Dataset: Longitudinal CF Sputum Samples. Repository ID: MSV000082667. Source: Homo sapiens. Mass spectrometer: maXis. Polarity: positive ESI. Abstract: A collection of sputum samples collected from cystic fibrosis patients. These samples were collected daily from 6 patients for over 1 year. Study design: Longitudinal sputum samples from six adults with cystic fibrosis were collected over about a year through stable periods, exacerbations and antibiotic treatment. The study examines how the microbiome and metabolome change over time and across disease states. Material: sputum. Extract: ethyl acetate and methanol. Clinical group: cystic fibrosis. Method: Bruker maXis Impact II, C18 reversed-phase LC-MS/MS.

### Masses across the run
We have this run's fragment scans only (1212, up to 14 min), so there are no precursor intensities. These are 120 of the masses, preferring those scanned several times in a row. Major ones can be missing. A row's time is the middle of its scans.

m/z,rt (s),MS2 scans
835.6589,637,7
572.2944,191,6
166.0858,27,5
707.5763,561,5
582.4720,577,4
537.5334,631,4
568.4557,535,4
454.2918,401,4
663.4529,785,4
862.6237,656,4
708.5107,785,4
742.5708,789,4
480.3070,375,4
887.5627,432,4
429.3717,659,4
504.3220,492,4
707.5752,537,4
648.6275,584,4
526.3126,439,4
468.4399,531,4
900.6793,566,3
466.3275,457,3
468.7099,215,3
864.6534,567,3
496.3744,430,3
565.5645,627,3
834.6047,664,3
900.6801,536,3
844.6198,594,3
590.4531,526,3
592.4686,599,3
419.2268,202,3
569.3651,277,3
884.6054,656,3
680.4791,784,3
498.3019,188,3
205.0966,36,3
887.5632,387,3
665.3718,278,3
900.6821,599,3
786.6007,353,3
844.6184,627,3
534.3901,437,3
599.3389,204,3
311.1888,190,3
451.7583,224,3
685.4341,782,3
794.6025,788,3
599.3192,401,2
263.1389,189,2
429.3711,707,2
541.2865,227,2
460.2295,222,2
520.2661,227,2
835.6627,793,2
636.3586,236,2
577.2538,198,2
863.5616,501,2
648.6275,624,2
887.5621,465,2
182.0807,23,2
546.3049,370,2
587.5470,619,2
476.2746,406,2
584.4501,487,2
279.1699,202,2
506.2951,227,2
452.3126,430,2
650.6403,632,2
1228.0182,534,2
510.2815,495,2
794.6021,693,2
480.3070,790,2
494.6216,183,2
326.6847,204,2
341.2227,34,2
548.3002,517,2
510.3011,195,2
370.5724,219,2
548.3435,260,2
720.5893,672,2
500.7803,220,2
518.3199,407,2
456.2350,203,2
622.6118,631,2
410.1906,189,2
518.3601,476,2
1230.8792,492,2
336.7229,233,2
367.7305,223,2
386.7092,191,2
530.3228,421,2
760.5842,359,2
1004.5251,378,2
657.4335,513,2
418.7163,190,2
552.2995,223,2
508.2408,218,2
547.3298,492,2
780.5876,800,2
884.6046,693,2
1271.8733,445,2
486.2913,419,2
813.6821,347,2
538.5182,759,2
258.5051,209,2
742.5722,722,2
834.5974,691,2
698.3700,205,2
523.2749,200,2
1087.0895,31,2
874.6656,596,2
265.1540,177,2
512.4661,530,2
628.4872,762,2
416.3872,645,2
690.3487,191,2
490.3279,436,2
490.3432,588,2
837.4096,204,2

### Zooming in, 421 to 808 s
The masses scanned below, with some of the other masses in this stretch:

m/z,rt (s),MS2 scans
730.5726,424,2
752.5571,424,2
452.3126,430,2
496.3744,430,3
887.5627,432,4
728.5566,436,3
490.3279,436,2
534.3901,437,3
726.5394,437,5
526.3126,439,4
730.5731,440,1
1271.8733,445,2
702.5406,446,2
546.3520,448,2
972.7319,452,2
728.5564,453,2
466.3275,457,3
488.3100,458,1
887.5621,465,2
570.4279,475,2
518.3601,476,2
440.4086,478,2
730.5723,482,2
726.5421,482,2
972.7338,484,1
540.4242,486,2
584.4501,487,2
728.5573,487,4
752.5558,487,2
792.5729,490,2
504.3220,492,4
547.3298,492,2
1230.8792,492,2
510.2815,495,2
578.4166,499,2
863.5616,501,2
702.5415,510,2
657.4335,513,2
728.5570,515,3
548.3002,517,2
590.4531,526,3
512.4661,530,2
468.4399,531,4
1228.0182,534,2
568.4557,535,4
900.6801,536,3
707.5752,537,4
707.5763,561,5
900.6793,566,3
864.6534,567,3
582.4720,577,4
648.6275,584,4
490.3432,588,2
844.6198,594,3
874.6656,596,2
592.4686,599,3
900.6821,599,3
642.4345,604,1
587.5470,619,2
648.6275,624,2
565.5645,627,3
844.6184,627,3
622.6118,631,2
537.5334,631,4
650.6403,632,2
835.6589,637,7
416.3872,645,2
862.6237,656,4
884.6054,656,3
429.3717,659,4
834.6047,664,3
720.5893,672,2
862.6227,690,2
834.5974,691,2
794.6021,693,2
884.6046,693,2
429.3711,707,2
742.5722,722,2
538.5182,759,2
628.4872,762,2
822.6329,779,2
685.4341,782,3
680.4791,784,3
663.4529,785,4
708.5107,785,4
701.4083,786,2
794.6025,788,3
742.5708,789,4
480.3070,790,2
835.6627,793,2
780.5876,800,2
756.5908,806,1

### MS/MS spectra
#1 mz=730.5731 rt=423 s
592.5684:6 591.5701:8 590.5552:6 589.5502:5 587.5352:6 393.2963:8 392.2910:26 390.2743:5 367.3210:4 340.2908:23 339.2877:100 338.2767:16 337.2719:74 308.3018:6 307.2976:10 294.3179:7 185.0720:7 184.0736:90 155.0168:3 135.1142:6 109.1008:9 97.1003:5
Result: Ion formula C41H81NO7P+; adduct and structure open.
Peak assignments:
- 97.1003 = C7H13+
- 109.1008 = C8H13+
- 184.0736 = C5H15NO4P+
- 337.2719 = C21H37O3+
- 339.2877 = C21H39O3+
- 390.2743 = C20H41NO4P+
- 392.2910 = C20H43NO4P+
- 591.5701 = C39H75O3+

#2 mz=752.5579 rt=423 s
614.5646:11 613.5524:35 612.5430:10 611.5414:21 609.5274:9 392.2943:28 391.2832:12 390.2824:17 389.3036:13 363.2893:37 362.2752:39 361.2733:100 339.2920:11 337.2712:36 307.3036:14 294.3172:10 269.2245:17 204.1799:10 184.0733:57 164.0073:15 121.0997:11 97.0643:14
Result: Ion formula C41H80NNaO7P+; adduct and structure open. Likely class: Glycerophospholipids. This ion alone may not settle the call.
Peak assignments:
- 97.0643 = C6H9O+
- 164.0073 = C2H8NNaO4P+
- 337.2712 = C19H38NaO3+
- 339.2920 = C24H37N+•
- 361.2733 = C23H37O3+
- 363.2893 = C23H39O3+
- 389.3036 = C25H41O3+
- 391.2832 = C24H39O4+
- 392.2943 = C27H38NO+
- 613.5524 = C39H74NaO3+

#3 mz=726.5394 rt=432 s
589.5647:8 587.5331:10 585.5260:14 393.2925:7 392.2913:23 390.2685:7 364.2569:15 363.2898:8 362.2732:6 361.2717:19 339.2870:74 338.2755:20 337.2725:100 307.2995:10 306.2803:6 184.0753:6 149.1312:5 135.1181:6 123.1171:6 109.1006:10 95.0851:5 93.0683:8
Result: Ion formula C41H77NO7P+; adduct and structure open. Likely class: Glycerophospholipids.
Peak assignments:
- 95.0851 = C7H11+
- 109.1006 = C8H13+
- 123.1171 = C9H15+
- 149.1312 = C11H17+
- 184.0753 = C12H10NO+
- 307.2995 = C21H39O+
- 337.2725 = C21H37O3+
- 361.2717 = C23H37O3+
- 363.2898 = C23H39O3+
- 392.2913 = C20H43NO4P+

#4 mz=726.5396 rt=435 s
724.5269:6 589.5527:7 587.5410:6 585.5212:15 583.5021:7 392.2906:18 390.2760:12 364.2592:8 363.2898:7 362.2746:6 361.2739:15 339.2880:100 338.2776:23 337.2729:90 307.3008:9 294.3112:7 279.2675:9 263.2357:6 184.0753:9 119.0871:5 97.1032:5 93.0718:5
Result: Ion formula C41H77NO7P+; adduct and structure open. Likely class: Glycerophospholipids.
Peak assignments:
- 184.0753 = C12H10NO+
- 263.2357 = C18H31O+
- 279.2675 = C19H35O+
- 337.2729 = C21H37O3+
- 339.2880 = C21H39O3+
- 361.2739 = C23H37O3+
- 363.2898 = C23H39O3+
- 364.2592 = C18H39NO4P+
- 390.2760 = C20H41NO4P+
- 392.2906 = C20H43NO4P+
- 585.5212 = C39H69O3+
- 589.5527 = C39H73O3+

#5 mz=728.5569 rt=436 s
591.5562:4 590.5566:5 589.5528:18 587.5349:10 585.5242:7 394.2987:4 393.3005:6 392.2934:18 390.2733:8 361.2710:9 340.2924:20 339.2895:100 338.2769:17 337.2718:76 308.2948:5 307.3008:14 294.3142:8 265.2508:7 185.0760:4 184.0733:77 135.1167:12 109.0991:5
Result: Ion formula C41H79NO7P+; adduct and structure open. Likely class: Glycerophospholipids.
Peak assignments:
- 135.1167 = C10H15+
- 184.0733 = C5H15NO4P+
- 294.3142 = C20H40N+
- 308.2948 = C20H38NO+
- 337.2718 = C21H37O3+
- 339.2895 = C21H39O3+
- 392.2934 = C27H38NO+
- 585.5242 = C39H69O3+
- 589.5528 = C39H73O3+

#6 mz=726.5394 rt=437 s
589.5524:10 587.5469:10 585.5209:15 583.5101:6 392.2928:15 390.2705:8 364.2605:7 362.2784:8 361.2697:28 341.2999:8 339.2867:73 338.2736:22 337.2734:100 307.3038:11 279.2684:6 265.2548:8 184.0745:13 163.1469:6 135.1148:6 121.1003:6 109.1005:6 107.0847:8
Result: Ion formula C41H77NO7P+; adduct and structure open. Likely class: Glycerophospholipids.
Peak assignments:
- 107.0847 = C8H11+
- 109.1005 = C8H13+
- 121.1003 = C9H13+
- 163.1469 = C12H19+
- 279.2684 = C19H35O+
- 337.2734 = C21H37O3+
- 364.2605 = C18H39NO4P+
- 585.5209 = C39H69O3+
- 589.5524 = C39H73O3+

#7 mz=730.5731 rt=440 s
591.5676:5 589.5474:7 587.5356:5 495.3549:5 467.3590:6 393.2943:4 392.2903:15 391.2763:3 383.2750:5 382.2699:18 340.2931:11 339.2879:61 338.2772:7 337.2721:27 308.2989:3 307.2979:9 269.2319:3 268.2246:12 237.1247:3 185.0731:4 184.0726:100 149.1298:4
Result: Ion formula C41H81NO7P+; adduct and structure open.
Peak assignments:
- 184.0726 = C5H15NO4P+
- 307.2979 = C21H39O+
- 337.2721 = C21H37O3+
- 339.2879 = C21H39O3+
- 382.2699 = C18H41NO5P+
- 392.2903 = C20H43NO4P+
- 591.5676 = C39H75O3+

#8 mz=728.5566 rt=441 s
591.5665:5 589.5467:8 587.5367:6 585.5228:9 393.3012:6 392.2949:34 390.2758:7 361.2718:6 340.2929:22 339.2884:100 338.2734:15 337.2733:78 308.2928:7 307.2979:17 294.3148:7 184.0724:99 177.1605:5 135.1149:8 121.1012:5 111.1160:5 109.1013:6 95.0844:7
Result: Ion formula C41H79NO7P+; adduct and structure open. Likely class: Glycerophospholipids.
Peak assignments:
- 95.0844 = C7H11+
- 109.1013 = C8H13+
- 111.1160 = C8H15+
- 121.1012 = C9H13+
- 184.0724 = C5H15NO4P+
- 294.3148 = C20H40N+
- 307.2979 = C21H39O+
- 308.2928 = C20H38NO+
- 337.2733 = C21H37O3+
- 339.2884 = C21H39O3+
- 361.2718 = C23H37O3+
- 390.2758 = C20H41NO4P+
- 392.2949 = C27H38NO+
- 585.5228 = C39H69O3+
- 587.5367 = C39H71O3+

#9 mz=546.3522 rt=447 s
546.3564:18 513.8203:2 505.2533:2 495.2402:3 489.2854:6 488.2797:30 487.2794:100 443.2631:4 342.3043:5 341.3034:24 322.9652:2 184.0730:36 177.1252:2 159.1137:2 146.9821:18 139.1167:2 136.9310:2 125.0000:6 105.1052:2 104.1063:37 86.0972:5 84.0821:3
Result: [M+Na]+ of C26H54NO7P. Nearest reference: LPC 18:0; the fit is partial. (lysophosphatidylcholine).
Peak assignments:
- 104.1063 = C5H14NO+
- 146.9821 = C2H5NaO4P+
- 341.3034 = C21H41O3+
- 487.2794 = C23H45NaO7P+ (C3H9N lost)
- 546.3564 = precursor

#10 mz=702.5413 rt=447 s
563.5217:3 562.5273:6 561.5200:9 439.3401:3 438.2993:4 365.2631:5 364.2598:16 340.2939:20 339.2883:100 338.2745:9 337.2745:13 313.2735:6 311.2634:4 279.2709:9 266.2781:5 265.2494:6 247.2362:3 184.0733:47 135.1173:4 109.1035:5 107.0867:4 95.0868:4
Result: Ion formula C39H77NO7P+; adduct and structure open.
Peak assignments:
- 135.1173 = C10H15+
- 184.0733 = C5H15NO4P+
- 313.2735 = C19H37O3+
- 339.2883 = C21H39O3+
- 364.2598 = C18H39NO4P+

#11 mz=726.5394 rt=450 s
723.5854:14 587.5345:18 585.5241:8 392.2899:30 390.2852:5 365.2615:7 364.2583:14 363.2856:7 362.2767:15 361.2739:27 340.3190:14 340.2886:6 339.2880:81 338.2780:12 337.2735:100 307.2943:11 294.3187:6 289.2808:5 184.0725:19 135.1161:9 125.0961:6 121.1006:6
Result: Ion formula C41H77NO7P+; adduct and structure open. Likely class: Glycerophospholipids.
Peak assignments:
- 121.1006 = C9H13+
- 125.0961 = C8H13O+
- 135.1161 = C10H15+
- 184.0725 = C5H15NO4P+
- 337.2735 = C21H37O3+
- 339.2880 = C21H39O3+
- 340.3190 = C21H42NO2+
- 361.2739 = C23H37O3+
- 392.2899 = C24H40O4+•
- 585.5241 = C39H69O3+

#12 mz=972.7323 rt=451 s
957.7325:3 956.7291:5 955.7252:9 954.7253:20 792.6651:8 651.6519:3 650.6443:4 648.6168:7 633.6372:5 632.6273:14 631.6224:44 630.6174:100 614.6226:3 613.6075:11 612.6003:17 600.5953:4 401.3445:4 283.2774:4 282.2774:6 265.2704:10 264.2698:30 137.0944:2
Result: C54H102NO13+; most likely C54H101NO13 as [M+H]+. No structure assigned.
Peak assignments:
- 282.2774 = C18H36NO+
- 630.6174 = C42H80NO2+
- 650.6443 = C42H84NO3+
- 954.7253 = C54H100NO12+ (H2O lost)

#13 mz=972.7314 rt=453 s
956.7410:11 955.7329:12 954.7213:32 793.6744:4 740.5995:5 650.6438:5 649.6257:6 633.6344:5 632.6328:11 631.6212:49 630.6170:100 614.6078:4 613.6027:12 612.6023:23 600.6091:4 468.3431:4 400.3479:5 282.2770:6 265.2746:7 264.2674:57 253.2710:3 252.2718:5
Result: C54H102NO13+; most likely C54H101NO13 as [M+H]+. No structure assigned.
Peak assignments:
- 264.2674 = C18H34N+
- 630.6170 = C42H80NO2+
- 632.6328 = C42H82NO2+
- 650.6438 = C42H84NO3+
- 740.5995 = C43H82NO8+
- 954.7213 = C54H100NO12+ (H2O lost)
- 955.7329 = C54H101NO12+•

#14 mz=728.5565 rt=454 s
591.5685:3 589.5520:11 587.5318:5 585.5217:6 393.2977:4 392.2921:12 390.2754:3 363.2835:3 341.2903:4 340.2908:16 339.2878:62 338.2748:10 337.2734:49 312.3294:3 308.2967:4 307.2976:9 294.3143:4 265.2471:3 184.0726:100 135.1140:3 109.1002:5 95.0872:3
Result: Ion formula C41H79NO7P+; adduct and structure open. Likely class: Glycerophospholipids.
Peak assignments:
- 109.1002 = C8H13+
- 184.0726 = C5H15NO4P+
- 294.3143 = C20H40N+
- 337.2734 = C21H37O3+
- 339.2878 = C21H39O3+
- 392.2921 = C20H43NO4P+
- 585.5217 = C39H69O3+
- 589.5520 = C39H73O3+

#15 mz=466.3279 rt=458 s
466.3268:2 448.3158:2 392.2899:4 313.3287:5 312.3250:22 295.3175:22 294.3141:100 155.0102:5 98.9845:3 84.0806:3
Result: C23H49NO6P+; most likely C23H48NO6P as [M+H]+. No structure assigned.
Possible structures for C23H48NO6P [M+H]+ (probability):
- CCCCCCCCC=CCCCCCCCCNCCOP(=O)(O)OCC(O)CO (in silico): 9%
- something else: 91%
Peak assignments:
- 155.0102 = C3H8O5P+
- 294.3141 = C20H40N+
- 312.3250 = C20H42NO+
- 466.3268 = precursor

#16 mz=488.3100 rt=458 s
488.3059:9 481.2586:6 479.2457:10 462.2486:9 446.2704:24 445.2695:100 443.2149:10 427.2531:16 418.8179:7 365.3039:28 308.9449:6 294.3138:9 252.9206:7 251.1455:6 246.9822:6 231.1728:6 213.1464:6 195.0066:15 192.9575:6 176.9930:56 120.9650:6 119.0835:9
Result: Appears at about the same time as scan 15, and together they fit one molecule, C23H48NO6P, as [M+H]+ there and [M+Na]+ here. Probably LPE O-18:1, C23H48NO6P, as [M+Na]+.
Peak assignments:
- 213.1464 = C10H22NaO3+
- 231.1728 = C16H23O+
- 294.3138 = C20H40N+
- 445.2695 = C21H43NaO6P+ (C2H5N lost)
- 488.3059 = precursor

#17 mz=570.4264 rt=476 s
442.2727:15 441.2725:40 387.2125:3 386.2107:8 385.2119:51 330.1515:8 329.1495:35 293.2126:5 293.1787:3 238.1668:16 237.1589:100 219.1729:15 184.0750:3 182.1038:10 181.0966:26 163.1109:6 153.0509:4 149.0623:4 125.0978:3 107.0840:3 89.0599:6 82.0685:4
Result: C34H52N2O4, [M+NH4]+: Antioxidant 1024 or an isomer (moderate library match). CC(C)(C)c1cc(CCC(=O)NNC(=O)CCc2cc(C(C)(C)C)c(O)c(C(C)(C)C)c2)cc(C(C)(C)C)c1O.
Peak assignments:
- 163.1109 = C11H15O+
- 181.0966 = C9H13N2O2+
- 219.1729 = C15H23O+
- 237.1589 = C13H21N2O2+
- 238.1668 = C13H22N2O2+•
- 329.1495 = C18H21N2O4+
- 385.2119 = C22H29N2O4+
- 441.2725 = C26H37N2O4+

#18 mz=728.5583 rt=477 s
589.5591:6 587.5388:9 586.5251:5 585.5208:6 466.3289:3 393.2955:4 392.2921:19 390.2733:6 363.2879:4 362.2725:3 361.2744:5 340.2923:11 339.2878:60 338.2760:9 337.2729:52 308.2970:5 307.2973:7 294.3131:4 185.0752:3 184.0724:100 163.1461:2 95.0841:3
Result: Ion formula C41H79NO7P+; adduct and structure open. Likely class: Glycerophospholipids.
Peak assignments:
- 184.0724 = C5H15NO4P+
- 337.2729 = C21H37O3+
- 339.2878 = C21H39O3+
- 392.2921 = C20H43NO4P+
- 585.5208 = C39H69O3+
- 587.5388 = C39H71O3+

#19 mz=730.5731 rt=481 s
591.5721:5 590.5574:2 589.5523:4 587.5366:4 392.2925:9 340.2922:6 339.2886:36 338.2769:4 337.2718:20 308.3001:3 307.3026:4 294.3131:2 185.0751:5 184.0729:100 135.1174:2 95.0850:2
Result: Ion formula C41H81NO7P+; adduct and structure open. Likely class: Glycerophospholipids.
Peak assignments:
- 184.0729 = C5H15NO4P+
- 337.2718 = C21H37O3+
- 339.2886 = C21H39O3+

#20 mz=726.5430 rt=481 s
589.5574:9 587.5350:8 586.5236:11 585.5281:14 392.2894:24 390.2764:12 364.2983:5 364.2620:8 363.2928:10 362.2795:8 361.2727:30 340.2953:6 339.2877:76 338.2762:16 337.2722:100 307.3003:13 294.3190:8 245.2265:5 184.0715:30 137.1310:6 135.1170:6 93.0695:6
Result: Ion formula C41H77NO7P+; adduct and structure open. Likely class: Glycerophospholipids.
Peak assignments:
- 93.0695 = C7H9+
- 135.1170 = C10H15+
- 245.2265 = C18H29+
- 337.2722 = C21H37O3+
- 339.2877 = C21H39O3+
- 361.2727 = C23H37O3+
- 364.2620 = C25H34NO+
- 390.2764 = C20H41NO4P+

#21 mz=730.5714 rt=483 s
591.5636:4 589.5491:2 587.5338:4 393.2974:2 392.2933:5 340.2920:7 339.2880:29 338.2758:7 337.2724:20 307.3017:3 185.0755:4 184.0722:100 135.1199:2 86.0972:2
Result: Ion formula C41H81NO7P+; adduct and structure open. Likely class: Glycerophospholipids.
Peak assignments:
- 184.0722 = C5H15NO4P+
- 337.2724 = C21H37O3+
- 339.2880 = C21H39O3+
- 392.2933 = C27H38NO+

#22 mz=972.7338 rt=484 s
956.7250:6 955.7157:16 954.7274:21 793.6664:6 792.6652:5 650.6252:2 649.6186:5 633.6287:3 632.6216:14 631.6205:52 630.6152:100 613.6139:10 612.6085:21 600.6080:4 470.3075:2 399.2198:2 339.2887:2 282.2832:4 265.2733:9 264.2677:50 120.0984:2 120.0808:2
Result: C54H102NO13+; most likely C54H101NO13 as [M+H]+. No structure assigned. Likely class: Sphingolipids.
Peak assignments:
- 264.2677 = C18H34N+
- 612.6085 = C42H78NO+
- 613.6139 = C42H79NO+•
- 630.6152 = C42H80NO2+
- 793.6664 = C52H89O5+

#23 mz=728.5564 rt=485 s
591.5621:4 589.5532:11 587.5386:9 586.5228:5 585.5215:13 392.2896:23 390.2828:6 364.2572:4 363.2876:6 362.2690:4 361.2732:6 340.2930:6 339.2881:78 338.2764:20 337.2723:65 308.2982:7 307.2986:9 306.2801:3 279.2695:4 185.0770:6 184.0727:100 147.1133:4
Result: Ion formula C41H79NO7P+; adduct and structure open. Likely class: Glycerophospholipids.
Peak assignments:
- 184.0727 = C5H15NO4P+
- 307.2986 = C21H39O+
- 337.2723 = C21H37O3+
- 339.2881 = C21H39O3+
- 361.2732 = C23H37O3+
- 363.2876 = C23H39O3+
- 585.5215 = C39H69O3+
- 587.5386 = C39H71O3+
- 589.5532 = C39H73O3+

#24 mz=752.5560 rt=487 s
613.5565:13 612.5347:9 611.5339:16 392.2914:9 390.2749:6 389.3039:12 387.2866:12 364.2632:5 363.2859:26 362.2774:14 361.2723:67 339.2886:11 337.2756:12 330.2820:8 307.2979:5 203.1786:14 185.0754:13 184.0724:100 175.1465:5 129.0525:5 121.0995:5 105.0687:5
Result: Ion formula C43H79NO7P+; adduct and structure open. Likely class: Glycerophospholipids.
Peak assignments:
- 105.0687 = C8H9+
- 184.0724 = C5H15NO4P+
- 203.1786 = C15H23+
- 307.2979 = C21H39O+
- 337.2756 = C24H35N+•
- 339.2886 = C21H39O3+
- 361.2723 = C23H37O3+
- 364.2632 = C25H34NO+
- 389.3039 = C25H41O3+
- 390.2749 = C20H41NO4P+
- 392.2914 = C20H43NO4P+
- 612.5347 = C40H70NO3+

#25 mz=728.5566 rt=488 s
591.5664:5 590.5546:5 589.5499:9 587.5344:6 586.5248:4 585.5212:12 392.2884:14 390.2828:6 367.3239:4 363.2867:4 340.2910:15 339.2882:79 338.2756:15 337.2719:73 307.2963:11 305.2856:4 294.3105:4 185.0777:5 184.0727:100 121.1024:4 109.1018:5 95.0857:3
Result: Ion formula C41H79NO7P+; adduct and structure open. Likely class: Glycerophospholipids.
Peak assignments:
- 109.1018 = C8H13+
- 184.0727 = C5H15NO4P+
- 337.2719 = C21H37O3+
- 339.2882 = C21H39O3+
- 585.5212 = C39H69O3+

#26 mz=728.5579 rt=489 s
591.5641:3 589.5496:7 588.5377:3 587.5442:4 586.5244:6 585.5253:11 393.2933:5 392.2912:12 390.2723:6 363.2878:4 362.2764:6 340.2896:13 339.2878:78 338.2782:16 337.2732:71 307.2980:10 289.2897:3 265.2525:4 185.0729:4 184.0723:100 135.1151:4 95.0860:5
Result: Ion formula C41H79NO7P+; adduct and structure open.
Peak assignments:
- 95.0860 = C7H11+
- 184.0723 = C5H15NO4P+
- 307.2980 = C21H39O+
- 337.2732 = C21H37O3+
- 339.2878 = C21H39O3+
- 363.2878 = C23H39O3+
- 392.2912 = C20H43NO4P+

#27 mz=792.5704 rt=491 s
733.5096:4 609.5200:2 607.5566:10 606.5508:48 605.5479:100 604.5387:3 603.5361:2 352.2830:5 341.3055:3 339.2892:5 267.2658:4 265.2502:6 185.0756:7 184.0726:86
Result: Tentative composition C42H83NO10P+. The call may need more than this one scan.
Peak assignments:
- 184.0726 = C5H15NO4P+
- 339.2892 = C21H39O3+
- 352.2830 = C21H38NO3+
- 605.5479 = C39H73O4+

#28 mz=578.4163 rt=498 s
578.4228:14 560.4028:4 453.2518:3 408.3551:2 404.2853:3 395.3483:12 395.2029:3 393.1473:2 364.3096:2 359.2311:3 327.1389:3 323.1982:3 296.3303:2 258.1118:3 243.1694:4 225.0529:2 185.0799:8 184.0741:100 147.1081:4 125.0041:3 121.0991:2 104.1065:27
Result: [M+H]+ of LPC 22:1, C30H60NO7P (rule-based lipid annotation). The chain is known only by its carbons and double bonds.
Peak assignments:
- 104.1065 = C5H14NO+
- 578.4228 = precursor

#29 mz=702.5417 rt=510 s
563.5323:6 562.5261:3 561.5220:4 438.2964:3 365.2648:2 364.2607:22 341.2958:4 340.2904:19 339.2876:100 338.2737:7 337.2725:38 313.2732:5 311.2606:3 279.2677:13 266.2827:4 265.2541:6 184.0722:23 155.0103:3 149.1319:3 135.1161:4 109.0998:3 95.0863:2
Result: Ion formula C39H77NO7P+; adduct and structure open. Likely class: Glycerophospholipids.
Peak assignments:
- 135.1161 = C10H15+
- 184.0722 = C5H15NO4P+
- 266.2827 = C18H36N+
- 279.2677 = C19H35O+
- 313.2732 = C19H37O3+
- 337.2725 = C21H37O3+
- 339.2876 = C21H39O3+
- 364.2607 = C18H39NO4P+
- 561.5220 = C37H69O3+

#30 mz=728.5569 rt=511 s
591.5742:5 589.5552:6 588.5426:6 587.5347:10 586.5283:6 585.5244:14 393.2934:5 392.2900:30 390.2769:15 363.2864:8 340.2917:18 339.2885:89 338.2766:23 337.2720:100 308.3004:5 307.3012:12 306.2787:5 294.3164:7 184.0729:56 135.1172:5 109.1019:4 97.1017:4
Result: Ion formula C41H79NO7P+; adduct and structure open.
Peak assignments:
- 97.1017 = C7H13+
- 109.1019 = C8H13+
- 135.1172 = C10H15+
- 184.0729 = C5H15NO4P+
- 306.2787 = C20H36NO+
- 337.2720 = C21H37O3+
- 339.2885 = C21H39O3+
- 392.2900 = C20H43NO4P+
- 585.5244 = C39H69O3+
- 589.5552 = C39H73O3+

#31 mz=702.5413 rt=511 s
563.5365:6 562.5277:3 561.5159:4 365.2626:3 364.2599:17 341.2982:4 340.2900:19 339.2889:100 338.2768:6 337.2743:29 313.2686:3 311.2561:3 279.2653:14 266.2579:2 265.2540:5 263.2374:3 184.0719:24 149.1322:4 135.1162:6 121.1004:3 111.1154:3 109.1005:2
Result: Ion formula C39H77NO7P+; adduct and structure open. Likely class: Glycerophospholipids.
Peak assignments:
- 135.1162 = C10H15+
- 339.2889 = C21H39O3+
- 364.2599 = C18H39NO4P+
- 563.5365 = C37H71O3+

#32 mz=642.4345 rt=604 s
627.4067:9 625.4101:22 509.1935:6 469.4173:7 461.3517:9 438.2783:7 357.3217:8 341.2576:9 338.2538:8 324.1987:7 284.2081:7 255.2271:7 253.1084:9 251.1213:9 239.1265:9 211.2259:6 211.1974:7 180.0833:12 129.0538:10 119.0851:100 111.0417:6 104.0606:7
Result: Tentative composition C38H60NO7+.
Peak assignments:
- 119.0851 = C9H11+
- 129.0538 = C6H9O3+
- 239.1265 = C13H19O4+
- 338.2538 = C16H36NO6+
- 625.4101 = C38H57O7+ (NH3 lost)

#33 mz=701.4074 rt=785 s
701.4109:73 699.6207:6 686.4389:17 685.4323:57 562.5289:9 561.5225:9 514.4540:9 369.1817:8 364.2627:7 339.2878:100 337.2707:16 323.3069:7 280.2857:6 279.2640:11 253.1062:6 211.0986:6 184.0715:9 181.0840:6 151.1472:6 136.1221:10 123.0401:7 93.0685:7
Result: Tentative composition C42H63KO4P+. This ion alone may not settle the call.

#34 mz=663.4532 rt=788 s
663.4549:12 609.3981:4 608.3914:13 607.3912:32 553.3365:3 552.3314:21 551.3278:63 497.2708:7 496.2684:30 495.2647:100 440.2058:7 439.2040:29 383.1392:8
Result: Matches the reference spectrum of Tris(2,4-di-tert-butylphenyl)phosphate. Formula C42H63O4P, ion [M+H]+, structure CC(C)(C)c1ccc(OP(=O)(Oc2ccc(C(C)(C)C)cc2C(C)(C)C)Oc2ccc(C(C)(C)C)cc2C(C)(C)C)c(C(C)(C)C)c1. Compound class: Organic acids and derivatives / Organic phosphoric acids and derivatives.
Peak assignments:
- 383.1392 = C22H24O4P+
- 495.2647 = C30H40O4P+
- 551.3278 = C34H48O4P+
- 607.3912 = C38H56O4P+ (C4H8 lost)
- 663.4549 = precursor

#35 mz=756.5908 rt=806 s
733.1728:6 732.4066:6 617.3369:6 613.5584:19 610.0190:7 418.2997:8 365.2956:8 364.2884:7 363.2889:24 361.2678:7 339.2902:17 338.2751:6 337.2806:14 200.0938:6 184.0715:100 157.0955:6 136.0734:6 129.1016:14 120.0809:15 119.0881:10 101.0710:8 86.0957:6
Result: Tentative composition C43H83NO7P+. A better scan would help confirm this.

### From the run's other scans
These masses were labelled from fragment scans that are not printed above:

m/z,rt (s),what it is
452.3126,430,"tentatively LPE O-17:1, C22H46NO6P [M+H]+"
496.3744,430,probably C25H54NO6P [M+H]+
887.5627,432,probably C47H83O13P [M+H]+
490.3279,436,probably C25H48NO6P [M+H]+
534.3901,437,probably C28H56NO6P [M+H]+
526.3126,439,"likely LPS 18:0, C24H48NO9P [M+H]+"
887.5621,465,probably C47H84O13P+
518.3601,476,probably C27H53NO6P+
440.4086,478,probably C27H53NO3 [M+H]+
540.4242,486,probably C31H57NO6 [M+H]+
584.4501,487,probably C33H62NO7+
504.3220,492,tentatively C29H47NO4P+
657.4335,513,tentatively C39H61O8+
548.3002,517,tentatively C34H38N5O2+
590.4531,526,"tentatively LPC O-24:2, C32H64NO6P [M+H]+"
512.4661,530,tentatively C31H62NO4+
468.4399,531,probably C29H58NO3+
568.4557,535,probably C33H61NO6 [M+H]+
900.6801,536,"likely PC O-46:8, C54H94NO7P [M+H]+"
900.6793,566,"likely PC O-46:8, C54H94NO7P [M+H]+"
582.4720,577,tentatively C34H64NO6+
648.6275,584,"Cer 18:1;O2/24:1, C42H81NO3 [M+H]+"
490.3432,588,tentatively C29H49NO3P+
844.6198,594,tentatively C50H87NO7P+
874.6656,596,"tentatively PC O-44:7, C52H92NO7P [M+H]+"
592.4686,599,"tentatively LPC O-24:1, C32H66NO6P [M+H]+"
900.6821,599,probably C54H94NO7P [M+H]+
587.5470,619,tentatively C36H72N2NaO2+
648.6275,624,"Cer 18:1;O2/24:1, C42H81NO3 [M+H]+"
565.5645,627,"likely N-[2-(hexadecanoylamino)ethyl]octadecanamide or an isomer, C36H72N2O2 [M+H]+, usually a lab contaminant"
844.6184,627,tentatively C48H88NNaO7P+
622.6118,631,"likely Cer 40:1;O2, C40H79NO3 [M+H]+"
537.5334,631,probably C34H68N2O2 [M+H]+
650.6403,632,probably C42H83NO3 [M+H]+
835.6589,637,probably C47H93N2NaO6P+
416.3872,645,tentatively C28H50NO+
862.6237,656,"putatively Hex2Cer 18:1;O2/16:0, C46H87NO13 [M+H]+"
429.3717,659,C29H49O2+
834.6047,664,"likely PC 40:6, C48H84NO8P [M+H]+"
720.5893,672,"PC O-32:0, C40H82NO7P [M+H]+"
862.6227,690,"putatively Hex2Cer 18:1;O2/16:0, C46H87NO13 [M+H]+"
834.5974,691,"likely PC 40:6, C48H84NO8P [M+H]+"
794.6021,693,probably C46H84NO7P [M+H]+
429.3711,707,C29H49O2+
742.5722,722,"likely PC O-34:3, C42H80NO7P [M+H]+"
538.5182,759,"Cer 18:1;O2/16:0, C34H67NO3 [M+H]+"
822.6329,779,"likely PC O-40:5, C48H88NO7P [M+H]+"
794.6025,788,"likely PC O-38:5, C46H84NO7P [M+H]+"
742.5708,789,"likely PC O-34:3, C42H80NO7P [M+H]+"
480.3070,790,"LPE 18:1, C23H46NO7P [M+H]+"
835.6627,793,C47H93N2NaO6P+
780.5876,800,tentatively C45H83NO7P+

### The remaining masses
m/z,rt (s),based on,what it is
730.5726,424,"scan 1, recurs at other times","C41H81NO7P+ (perhaps background, or a peak's tail)"
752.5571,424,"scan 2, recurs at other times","probably C41H80NNaO7P+ (perhaps background, or a peak's tail)"
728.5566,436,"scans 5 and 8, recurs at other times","C41H79NO7P+ (perhaps background, or a peak's tail)"
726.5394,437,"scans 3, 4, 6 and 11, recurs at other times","C41H77NO7P+ (perhaps background, or a peak's tail)"
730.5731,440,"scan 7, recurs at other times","C41H81NO7P+ (perhaps background, or a peak's tail)"
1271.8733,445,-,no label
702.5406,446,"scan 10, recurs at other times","C39H77NO7P+ (perhaps background, or a peak's tail)"
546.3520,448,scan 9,"tentatively LPC 18:0 or an isomer, C26H54NO7P [M+Na]+"
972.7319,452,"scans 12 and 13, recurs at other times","probably C54H101NO13 [M+H]+ (perhaps background, or a peak's tail)"
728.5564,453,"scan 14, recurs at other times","C41H79NO7P+ (perhaps background, or a peak's tail)"
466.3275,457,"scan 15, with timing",probably [M+H]+ of the molecule that gives 488.3100 (likely LPE O-18:1)
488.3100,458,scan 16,"likely LPE O-18:1, C23H48NO6P [M+Na]+"
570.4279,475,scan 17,"tentatively Antioxidant 1024 or an isomer, C34H52N2O4 [M+NH4]+, usually a lab contaminant"
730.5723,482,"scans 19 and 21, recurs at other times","C41H81NO7P+ (perhaps background, or a peak's tail)"
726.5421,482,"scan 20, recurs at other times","C41H77NO7P+ (perhaps background, or a peak's tail)"
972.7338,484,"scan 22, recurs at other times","probably C54H101NO13 [M+H]+ (perhaps background, or a peak's tail)"
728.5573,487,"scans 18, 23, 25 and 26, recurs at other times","C41H79NO7P+ (perhaps background, or a peak's tail)"
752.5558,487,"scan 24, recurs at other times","C43H79NO7P+ (perhaps background, or a peak's tail)"
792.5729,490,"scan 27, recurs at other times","tentatively C42H83NO10P+ (perhaps background, or a peak's tail)"
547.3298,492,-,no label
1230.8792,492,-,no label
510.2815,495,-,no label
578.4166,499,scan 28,"LPC 22:1, C30H60NO7P [M+H]+"
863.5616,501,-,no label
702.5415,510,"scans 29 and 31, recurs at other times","C39H77NO7P+ (perhaps background, or a peak's tail)"
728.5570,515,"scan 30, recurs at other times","C41H79NO7P+ (perhaps background, or a peak's tail)"
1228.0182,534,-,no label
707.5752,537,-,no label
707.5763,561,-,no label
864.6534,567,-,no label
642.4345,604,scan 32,tentatively C38H60NO7+
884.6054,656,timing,probably [M+Na]+ of the molecule that gives 862.6237 (putatively Hex2Cer 18:1;O2/16:0)
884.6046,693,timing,probably [M+Na]+ of the molecule that gives 862.6227 (putatively Hex2Cer 18:1;O2/16:0)
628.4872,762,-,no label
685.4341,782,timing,"probably [M+Na]+ of the molecule that gives 663.4529 (putatively Tris(2,4-di-tert-butylphenyl)phosphate), usually a lab contaminant"
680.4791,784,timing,"probably [M+NH4]+ of the molecule that gives 663.4529 (putatively Tris(2,4-di-tert-butylphenyl)phosphate), usually a lab contaminant"
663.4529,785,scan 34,"putatively Tris(2,4-di-tert-butylphenyl)phosphate, C42H63O4P [M+H]+, usually a lab contaminant"
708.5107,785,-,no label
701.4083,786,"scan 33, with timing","probably [M+K]+ of the molecule that gives 663.4529 (putatively Tris(2,4-di-tert-butylphenyl)phosphate), usually a lab contaminant"
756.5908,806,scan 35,tentatively C43H83NO7P+

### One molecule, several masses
- At 458 s, 2 masses probably come from one molecule, likely LPE O-18:1 (C23H48NO6P): 488.3100 [M+Na]+ and 466.3275 [M+H]+.
- At 656 s, 2 masses probably come from one molecule, putatively Hex2Cer 18:1;O2/16:0 (C46H87NO13): 862.6237 [M+H]+ and 884.6054 [M+Na]+.
- At 690 s, 2 masses probably come from one molecule, putatively Hex2Cer 18:1;O2/16:0 (C46H87NO13): 862.6227 [M+H]+ and 884.6046 [M+Na]+.
- At 785 s, 4 masses probably come from one molecule, putatively Tris(2,4-di-tert-butylphenyl)phosphate (C42H63O4P), usually a lab contaminant: 663.4529 [M+H]+, 685.4341 [M+Na]+, 680.4791 [M+NH4]+ and 701.4083 [M+K]+.